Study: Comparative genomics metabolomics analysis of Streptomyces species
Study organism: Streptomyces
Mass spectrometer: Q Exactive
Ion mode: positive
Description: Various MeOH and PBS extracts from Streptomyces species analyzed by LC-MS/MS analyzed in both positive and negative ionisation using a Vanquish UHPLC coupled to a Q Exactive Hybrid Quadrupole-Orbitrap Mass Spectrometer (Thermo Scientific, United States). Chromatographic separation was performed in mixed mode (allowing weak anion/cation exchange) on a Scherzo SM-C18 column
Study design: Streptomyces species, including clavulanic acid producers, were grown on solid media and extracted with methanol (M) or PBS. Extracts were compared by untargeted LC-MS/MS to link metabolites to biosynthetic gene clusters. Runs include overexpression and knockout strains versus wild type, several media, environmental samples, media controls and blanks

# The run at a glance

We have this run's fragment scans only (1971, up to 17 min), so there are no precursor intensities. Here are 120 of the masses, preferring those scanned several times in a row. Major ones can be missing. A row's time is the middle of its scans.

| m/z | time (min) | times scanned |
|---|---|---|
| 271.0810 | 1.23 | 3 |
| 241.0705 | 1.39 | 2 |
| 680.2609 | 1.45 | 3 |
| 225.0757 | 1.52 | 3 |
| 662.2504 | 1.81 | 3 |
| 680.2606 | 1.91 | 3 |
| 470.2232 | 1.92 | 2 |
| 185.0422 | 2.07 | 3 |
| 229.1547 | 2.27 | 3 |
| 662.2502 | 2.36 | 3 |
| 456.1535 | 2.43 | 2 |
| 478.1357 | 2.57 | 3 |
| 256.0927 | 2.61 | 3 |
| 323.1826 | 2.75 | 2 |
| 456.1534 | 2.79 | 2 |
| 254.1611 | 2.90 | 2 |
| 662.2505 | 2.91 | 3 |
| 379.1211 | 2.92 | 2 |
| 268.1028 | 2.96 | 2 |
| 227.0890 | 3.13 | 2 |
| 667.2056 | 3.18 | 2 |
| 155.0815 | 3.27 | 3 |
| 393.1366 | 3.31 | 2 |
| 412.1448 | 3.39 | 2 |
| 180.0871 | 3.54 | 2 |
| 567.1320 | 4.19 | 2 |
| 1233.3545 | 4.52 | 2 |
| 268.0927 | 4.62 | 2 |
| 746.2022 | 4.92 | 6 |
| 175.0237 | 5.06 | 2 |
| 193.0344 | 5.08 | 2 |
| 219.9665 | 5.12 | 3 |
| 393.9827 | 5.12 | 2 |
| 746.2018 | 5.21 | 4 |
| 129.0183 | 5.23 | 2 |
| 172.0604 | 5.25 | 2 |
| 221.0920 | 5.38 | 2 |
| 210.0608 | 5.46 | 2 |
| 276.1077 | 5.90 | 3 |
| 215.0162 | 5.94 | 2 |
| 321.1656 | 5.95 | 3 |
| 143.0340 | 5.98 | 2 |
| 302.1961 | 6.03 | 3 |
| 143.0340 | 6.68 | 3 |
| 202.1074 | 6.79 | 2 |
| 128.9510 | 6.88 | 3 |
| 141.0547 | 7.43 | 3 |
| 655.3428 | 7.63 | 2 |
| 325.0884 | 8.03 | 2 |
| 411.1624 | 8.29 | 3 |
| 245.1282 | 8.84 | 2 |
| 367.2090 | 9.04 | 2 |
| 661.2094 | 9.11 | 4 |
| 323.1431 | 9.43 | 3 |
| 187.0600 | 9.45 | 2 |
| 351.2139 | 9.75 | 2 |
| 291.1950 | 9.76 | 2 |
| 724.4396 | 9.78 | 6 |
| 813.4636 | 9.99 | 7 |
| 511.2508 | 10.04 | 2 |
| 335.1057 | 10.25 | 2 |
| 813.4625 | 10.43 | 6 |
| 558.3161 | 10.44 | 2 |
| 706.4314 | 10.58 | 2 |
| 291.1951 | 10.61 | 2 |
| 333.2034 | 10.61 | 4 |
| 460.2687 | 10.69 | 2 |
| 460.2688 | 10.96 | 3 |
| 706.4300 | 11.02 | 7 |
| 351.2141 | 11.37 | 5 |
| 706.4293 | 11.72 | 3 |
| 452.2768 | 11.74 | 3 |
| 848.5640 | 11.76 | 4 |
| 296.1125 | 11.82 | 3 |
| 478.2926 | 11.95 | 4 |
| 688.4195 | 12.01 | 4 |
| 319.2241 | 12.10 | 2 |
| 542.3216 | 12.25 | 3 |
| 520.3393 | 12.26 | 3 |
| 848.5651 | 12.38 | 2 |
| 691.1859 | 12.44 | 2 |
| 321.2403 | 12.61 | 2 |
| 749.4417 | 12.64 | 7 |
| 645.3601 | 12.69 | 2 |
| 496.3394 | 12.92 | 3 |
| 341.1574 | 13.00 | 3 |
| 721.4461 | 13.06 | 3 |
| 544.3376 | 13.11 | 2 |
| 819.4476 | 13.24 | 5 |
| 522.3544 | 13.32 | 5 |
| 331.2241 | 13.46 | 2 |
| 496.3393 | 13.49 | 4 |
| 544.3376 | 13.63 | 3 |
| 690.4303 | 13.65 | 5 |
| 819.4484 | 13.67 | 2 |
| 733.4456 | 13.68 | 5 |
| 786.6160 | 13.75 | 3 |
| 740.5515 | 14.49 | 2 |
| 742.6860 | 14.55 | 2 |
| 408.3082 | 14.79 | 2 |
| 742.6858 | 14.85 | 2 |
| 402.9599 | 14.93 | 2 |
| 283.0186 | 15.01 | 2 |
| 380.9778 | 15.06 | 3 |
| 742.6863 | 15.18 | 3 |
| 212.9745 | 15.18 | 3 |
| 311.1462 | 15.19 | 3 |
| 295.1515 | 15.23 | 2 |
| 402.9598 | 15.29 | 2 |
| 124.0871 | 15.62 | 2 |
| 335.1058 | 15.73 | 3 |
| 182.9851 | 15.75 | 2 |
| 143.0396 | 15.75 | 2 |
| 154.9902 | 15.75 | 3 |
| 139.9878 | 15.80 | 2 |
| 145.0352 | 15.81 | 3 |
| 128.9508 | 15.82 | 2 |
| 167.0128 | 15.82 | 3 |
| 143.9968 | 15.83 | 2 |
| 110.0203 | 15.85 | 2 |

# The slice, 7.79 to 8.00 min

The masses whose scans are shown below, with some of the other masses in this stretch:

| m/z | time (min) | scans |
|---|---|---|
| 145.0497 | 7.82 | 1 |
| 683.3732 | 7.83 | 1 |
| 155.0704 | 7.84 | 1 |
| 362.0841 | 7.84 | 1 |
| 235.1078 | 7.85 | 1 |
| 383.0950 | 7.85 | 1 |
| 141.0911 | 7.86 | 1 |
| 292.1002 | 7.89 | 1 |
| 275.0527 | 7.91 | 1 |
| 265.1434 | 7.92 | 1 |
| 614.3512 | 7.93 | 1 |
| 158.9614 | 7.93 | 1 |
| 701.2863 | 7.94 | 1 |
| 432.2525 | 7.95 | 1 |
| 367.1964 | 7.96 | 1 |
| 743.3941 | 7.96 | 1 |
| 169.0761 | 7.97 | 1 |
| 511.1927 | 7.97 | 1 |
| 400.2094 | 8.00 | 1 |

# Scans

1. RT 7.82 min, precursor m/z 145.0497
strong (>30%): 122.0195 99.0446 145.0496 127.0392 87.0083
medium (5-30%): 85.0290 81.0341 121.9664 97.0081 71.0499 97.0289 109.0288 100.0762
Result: Ion formula C6H9O4+; adduct and structure open.
Assigned peaks: 145.0496 C6H9O4+ precursor; 127.0392 C6H7O3+ loss of H2O; 109.0288 C6H5O2+ loss of 2 H2O; 99.0446 C5H7O2+ loss of CH2O2; 97.0289 C5H5O2+ loss of CH4O2; 87.0083 C3H3O3+ loss of C3H6O; 85.0290 C4H5O2+ loss of C2H4O2; 81.0341 C5H5O+ loss of CH2O2 + H2O; 71.0499 C4H7O+ loss of C2H2O3

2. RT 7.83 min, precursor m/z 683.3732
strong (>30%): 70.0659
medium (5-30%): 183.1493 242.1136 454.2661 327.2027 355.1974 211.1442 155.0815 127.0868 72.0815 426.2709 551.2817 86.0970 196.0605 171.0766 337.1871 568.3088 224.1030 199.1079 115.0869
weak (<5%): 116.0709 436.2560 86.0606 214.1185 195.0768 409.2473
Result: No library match. No confident formula. Low-mass fragments fit 171.0766 C7H11N2O3+, 155.0815 C7H11N2O2+, 127.0868 C6H11N2O+, 115.0869 C5H11N2O+, 86.0970 C5H12N+, 72.0815 C4H10N+.

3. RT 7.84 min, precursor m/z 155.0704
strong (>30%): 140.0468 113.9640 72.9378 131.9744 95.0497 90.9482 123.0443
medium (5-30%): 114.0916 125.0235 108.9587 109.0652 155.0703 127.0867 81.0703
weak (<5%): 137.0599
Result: Likely formula C8H10O3 ([M+H]+, ion C8H11O3+). Some main peaks are unassigned, so the spectrum may be mixed.

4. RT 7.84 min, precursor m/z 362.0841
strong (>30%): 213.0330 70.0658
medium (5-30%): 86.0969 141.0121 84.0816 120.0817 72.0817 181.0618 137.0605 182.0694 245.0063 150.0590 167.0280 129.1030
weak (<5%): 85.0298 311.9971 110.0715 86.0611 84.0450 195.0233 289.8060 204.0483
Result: Ion formula probably C15H17NNaO8+. This ion alone may not settle the call.
Assigned peaks: 245.0063 C10H6NaO6+; 204.0483 C5H11NNaO6+; 137.0605 C8H9O2+; 120.0817 C8H10N+; 86.0969 C5H12N+; 86.0611 C4H8NO+; 84.0816 C5H10N+; 84.0450 C4H6NO+; 72.0817 C4H10N+; 70.0658 C4H8N+

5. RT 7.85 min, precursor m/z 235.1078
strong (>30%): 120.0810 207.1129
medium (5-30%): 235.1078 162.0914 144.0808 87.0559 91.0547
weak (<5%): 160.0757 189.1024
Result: Tentatively CYCLO(-PHE-SER), O=C1NC(Cc2ccccc2)C(=O)NC1CO or a related isomer (C12H14N2O3, [M+H]+).
Assigned peaks: 235.1078 C12H15N2O3+ precursor; 207.1129 C11H15N2O2+ loss of CO; 189.1024 C11H13N2O+ loss of CH2O2; 162.0914 C10H12NO+ loss of C2H3NO2; 160.0757 C10H10NO+ loss of C2H5NO2; 144.0808 C10H10N+ loss of C2H5NO3; 120.0810 C8H10N+; 91.0547 C7H7+; 87.0559 C3H7N2O+

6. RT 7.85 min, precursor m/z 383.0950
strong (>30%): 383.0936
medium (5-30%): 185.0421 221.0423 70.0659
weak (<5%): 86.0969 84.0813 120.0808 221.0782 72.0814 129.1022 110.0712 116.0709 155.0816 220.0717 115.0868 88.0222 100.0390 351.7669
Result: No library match. No confident formula. Mass differences fit C6H10O5 to 221.0423. Low-mass fragments fit 155.0816 C7H11N2O2+, 129.1022 C6H13N2O+, 120.0808 C8H10N+, 116.0709 C5H10NO2+, 110.0712 C5H8N3+, 86.0969 C5H12N+, 84.0813 C5H10N+, 72.0814 C4H10N+. Possible markers: 86.0969 (leucine or isoleucine immonium).

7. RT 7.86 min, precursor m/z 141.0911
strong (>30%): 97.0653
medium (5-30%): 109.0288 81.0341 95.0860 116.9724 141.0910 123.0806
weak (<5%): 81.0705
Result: Ion formula C8H13O2+; adduct and structure open.
Assigned peaks: 141.0910 C8H13O2+ precursor; 123.0806 C8H11O+ loss of H2O; 97.0653 C6H9O+ loss of C2H4O; 95.0860 C7H11+ loss of CH2O2; 81.0705 C6H9+ loss of C2H4O2; 81.0341 C5H5O+ loss of C3H8O

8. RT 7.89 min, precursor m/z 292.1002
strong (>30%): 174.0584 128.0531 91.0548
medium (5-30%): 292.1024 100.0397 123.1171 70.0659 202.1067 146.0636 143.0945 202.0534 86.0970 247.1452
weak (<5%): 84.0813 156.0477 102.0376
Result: Ion formula probably C15H18NO3S+.
Assigned peaks: 292.1024 C15H18NO3S+ precursor; 202.0534 C8H12NO3S+ loss of C7H6; 174.0584 C7H12NO2S+; 156.0477 C7H10NOS+; 146.0636 C6H12NOS+; 128.0531 C6H10NS+; 123.1171 C9H15+; 102.0376 C4H8NS+; 100.0397 C4H6NO2+; 91.0548 C7H7+; 86.0970 C5H12N+; 84.0813 C5H10N+; 70.0659 C4H8N+

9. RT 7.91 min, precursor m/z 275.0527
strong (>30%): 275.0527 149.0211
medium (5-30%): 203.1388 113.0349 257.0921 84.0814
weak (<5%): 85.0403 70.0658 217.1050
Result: Ion formula probably C12H12NaO6+.
Assigned peaks: 275.0527 C12H12NaO6+ precursor; 149.0211 C6H6NaO3+

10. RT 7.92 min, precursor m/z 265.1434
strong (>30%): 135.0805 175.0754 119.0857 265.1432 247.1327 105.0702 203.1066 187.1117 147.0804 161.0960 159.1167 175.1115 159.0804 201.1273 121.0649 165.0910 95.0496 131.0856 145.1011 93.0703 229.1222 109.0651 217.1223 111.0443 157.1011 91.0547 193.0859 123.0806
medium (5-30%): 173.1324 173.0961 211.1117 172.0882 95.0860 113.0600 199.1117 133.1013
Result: Ion formula C15H21O4+; adduct and structure open.
Assigned peaks: 265.1432 C15H21O4+ precursor; 247.1327 C15H19O3+ loss of H2O; 229.1222 C15H17O2+ loss of 2 H2O; 217.1223 C14H17O2+ loss of CH4O2; 211.1117 C15H15O+ loss of 3 H2O; 203.1066 C13H15O2+ loss of C2H6O2; 201.1273 C14H17O+ loss of CH2O2 + H2O; 199.1117 C14H15O+; 193.0859 C11H13O3+ loss of C4H8O; 187.1117 C13H15O+ loss of C2H6O3; 175.1115 C12H15O+ loss of C3H6O3; 175.0754 C11H11O2+ loss of C4H10O2; 173.1324 C13H17+ loss of C2H4O4; 173.0961 C12H13O+ loss of C3H8O3; 172.0882 C12H12O+•; 165.0910 C10H13O2+; 161.0960 C11H13O+; 159.1167 C12H15+; 159.0804 C11H11O+; 157.1011 C12H13+; 147.0804 C10H11O+; 145.1011 C11H13+; 135.0805 C9H11O+; 133.1013 C10H13+; 131.0856 C10H11+; 123.0806 C8H11O+; 121.0649 C8H9O+; 119.0857 C9H11+; 113.0600 C6H9O2+; 111.0443 C6H7O2+; 109.0651 C7H9O+; 105.0702 C8H9+; 95.0860 C7H11+; 95.0496 C6H7O+; 93.0703 C7H9+; 91.0547 C7H7+

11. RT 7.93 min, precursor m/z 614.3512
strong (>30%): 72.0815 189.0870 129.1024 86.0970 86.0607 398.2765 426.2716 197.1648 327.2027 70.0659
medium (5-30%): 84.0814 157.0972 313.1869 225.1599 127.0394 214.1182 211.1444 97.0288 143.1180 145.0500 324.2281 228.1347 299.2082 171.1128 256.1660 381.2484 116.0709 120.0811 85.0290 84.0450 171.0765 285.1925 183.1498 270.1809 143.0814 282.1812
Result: Likely formula C27H47N7O9 ([M+H]+, ion C27H48N7O9+).
Assigned peaks: 324.2281 C15H28N6O2+•; 313.1869 C13H29O8+; 299.2082 C14H27N4O3+; 285.1925 C13H25N4O3+; 282.1812 C14H24N3O3+; 256.1660 C12H22N3O3+; 228.1347 C10H18N3O3+; 225.1599 C12H21N2O2+; 214.1182 C7H14N6O2+•; 211.1444 C11H19N2O2+; 197.1648 C11H21N2O+; 189.0870 C7H13N2O4+; 183.1498 C10H19N2O+; 171.1128 C8H15N2O2+; 171.0765 C7H11N2O3+; 157.0972 C7H13N2O2+; 145.0500 C6H9O4+; 143.1180 C7H15N2O+; 143.0814 C6H11N2O2+; 129.1024 C6H13N2O+; 127.0394 C6H7O3+; 120.0811 C8H10N+; 116.0709 C5H10NO2+; 97.0288 C5H5O2+; 86.0970 C5H12N+; 86.0607 C4H8NO+; 85.0290 C4H5O2+; 84.0814 C5H10N+; 84.0450 C4H6NO+; 72.0815 C4H10N+; 70.0659 C4H8N+

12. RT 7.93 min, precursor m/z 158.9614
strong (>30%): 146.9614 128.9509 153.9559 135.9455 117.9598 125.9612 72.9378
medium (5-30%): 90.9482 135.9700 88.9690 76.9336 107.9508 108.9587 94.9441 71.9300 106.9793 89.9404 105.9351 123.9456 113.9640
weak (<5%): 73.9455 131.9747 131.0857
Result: Likely salt cluster ion.

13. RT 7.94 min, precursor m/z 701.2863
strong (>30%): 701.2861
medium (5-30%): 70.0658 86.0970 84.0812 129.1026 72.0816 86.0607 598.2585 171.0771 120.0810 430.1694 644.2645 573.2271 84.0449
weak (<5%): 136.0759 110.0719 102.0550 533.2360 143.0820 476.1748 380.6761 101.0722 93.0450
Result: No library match. No confident formula. Low-mass fragments fit 171.0771 C7H11N2O3+, 143.0820 C6H11N2O2+, 136.0759 C8H10NO+, 129.1026 C6H13N2O+, 120.0810 C8H10N+, 110.0719 C5H8N3+, 102.0550 C4H8NO2+, 93.0450 C5H5N2+, 86.0970 C5H12N+, 86.0607 C4H8NO+, 84.0812 C5H10N+, 84.0449 C4H6NO+. Possible markers: 136.0759 (tyrosine immonium), 120.0810 (phenylalanine immonium), 110.0719 (histidine immonium).

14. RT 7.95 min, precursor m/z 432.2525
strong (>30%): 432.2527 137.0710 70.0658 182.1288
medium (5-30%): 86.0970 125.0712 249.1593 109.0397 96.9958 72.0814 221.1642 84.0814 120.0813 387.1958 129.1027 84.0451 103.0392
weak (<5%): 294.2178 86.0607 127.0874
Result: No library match. Candidate ion formulas, none certain: C20H38N3O5S+ 0.28. Low-mass fragments fit 137.0710 C7H9N2O+, 129.1027 C6H13N2O+, 125.0712 C6H9N2O+, 120.0813 C8H10N+, 109.0397 C5H5N2O+, 103.0392 C4H7O3+, 86.0970 C5H12N+, 84.0814 C5H10N+, 84.0451 C4H6NO+, 72.0814 C4H10N+, 70.0658 C4H8N+. Possible markers: 86.0970 (leucine or isoleucine immonium), 70.0658 (proline immonium).

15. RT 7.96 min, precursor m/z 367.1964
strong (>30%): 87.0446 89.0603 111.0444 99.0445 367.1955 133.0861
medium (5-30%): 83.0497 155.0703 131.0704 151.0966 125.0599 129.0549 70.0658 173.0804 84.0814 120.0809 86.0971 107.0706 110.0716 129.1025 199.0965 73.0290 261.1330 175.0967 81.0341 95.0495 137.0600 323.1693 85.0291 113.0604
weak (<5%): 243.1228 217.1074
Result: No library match. No confident formula. Low-mass fragments fit 155.0703 C8H11O3+, 151.0966 C6H15O4+, 133.0861 C6H13O3+, 131.0704 C6H11O3+, 129.1025 C6H13N2O+, 129.0549 C6H9O3+, 125.0599 C7H9O2+, 120.0809 C8H10N+, 113.0604 C6H9O2+, 111.0444 C6H7O2+, 110.0716 C5H8N3+, 107.0706 C4H11O3+, 99.0445 C5H7O2+, 95.0495 C6H7O+, 89.0603 C4H9O2+, 87.0446 C4H7O2+, 86.0971 C5H12N+, 85.0291 C4H5O2+, 84.0814 C5H10N+, 83.0497 C5H7O+, 81.0341 C5H5O+, 73.0290 C3H5O2+. Possible markers: 133.0861 (polyethylene glycol unit), 89.0603 (polyethylene glycol unit).

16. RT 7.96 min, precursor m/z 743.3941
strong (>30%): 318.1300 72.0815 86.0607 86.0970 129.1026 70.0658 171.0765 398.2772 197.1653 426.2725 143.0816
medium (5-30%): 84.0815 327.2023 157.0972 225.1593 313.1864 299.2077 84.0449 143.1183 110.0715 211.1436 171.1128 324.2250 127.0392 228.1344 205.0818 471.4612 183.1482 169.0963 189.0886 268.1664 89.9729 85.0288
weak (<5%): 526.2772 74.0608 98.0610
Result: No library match. No confident formula. Low-mass fragments fit 171.1128 C8H15N2O2+, 171.0765 C7H11N2O3+, 157.0972 C7H13N2O2+, 143.1183 C7H15N2O+, 143.0816 C6H11N2O2+, 129.1026 C6H13N2O+, 127.0392 C6H7O3+, 110.0715 C5H8N3+, 86.0970 C5H12N+, 86.0607 C4H8NO+, 85.0288 C4H5O2+, 84.0815 C5H10N+, 84.0449 C4H6NO+, 70.0658 C4H8N+. Possible markers: 86.0970 (leucine or isoleucine immonium), 84.0815 (lysine or pipecolate immonium), 70.0658 (proline immonium).

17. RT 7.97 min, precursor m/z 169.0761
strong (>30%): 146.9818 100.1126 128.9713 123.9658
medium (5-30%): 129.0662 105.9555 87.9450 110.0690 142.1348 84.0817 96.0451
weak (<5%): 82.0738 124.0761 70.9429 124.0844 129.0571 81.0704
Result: Ion formula probably C11H9N2+. Possibly formed in the source. Some main peaks are unassigned, so the spectrum may be mixed.

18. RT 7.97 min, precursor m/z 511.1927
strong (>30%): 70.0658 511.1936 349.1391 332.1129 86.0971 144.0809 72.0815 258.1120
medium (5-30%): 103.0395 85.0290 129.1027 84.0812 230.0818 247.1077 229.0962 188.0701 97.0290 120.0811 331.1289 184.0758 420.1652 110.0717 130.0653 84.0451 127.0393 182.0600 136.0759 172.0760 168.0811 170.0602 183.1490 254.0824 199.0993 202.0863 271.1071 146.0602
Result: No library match. No confident formula. Low-mass fragments fit 144.0809 C10H10N+, 136.0759 C8H10NO+, 130.0653 C9H8N+, 129.1027 C6H13N2O+, 127.0393 C6H7O3+, 120.0811 C8H10N+, 110.0717 C5H8N3+, 103.0395 C4H7O3+, 97.0290 C5H5O2+, 86.0971 C5H12N+, 85.0290 C4H5O2+, 84.0812 C5H10N+, 84.0451 C4H6NO+, 72.0815 C4H10N+. Possible markers: 84.0812 (lysine or pipecolate immonium).

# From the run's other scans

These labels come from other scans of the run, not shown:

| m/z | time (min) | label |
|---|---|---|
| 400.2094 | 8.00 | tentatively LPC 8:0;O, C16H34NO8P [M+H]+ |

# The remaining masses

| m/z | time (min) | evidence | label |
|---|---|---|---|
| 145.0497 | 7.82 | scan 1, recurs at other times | C6H9O4+ (perhaps background, or a peak's tail) |
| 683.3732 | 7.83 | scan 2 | unassigned |
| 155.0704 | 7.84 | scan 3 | probably C8H10O3 [M+H]+ (the spectrum may be mixed) |
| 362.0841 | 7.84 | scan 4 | tentatively C15H17NNaO8+ |
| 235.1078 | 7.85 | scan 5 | tentatively CYCLO(-PHE-SER) or an isomer, C12H14N2O3 [M+H]+ |
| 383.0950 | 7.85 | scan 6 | unassigned |
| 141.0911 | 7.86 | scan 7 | C8H13O2+ |
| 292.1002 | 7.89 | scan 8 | tentatively C15H18NO3S+ |
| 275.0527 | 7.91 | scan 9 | tentatively C12H12NaO6+ |
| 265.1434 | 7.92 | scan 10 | C15H21O4+ |
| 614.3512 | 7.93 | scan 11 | probably C27H47N7O9 [M+H]+ |
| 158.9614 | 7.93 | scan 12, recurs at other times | probably a salt cluster ion (perhaps background, or a peak's tail) |
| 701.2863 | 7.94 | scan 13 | unassigned |
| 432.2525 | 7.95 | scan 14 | unassigned |
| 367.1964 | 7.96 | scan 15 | unassigned |
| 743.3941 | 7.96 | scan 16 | unassigned |
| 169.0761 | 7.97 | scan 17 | tentatively C11H9N2+ (the spectrum may be mixed) |
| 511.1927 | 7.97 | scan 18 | unassigned |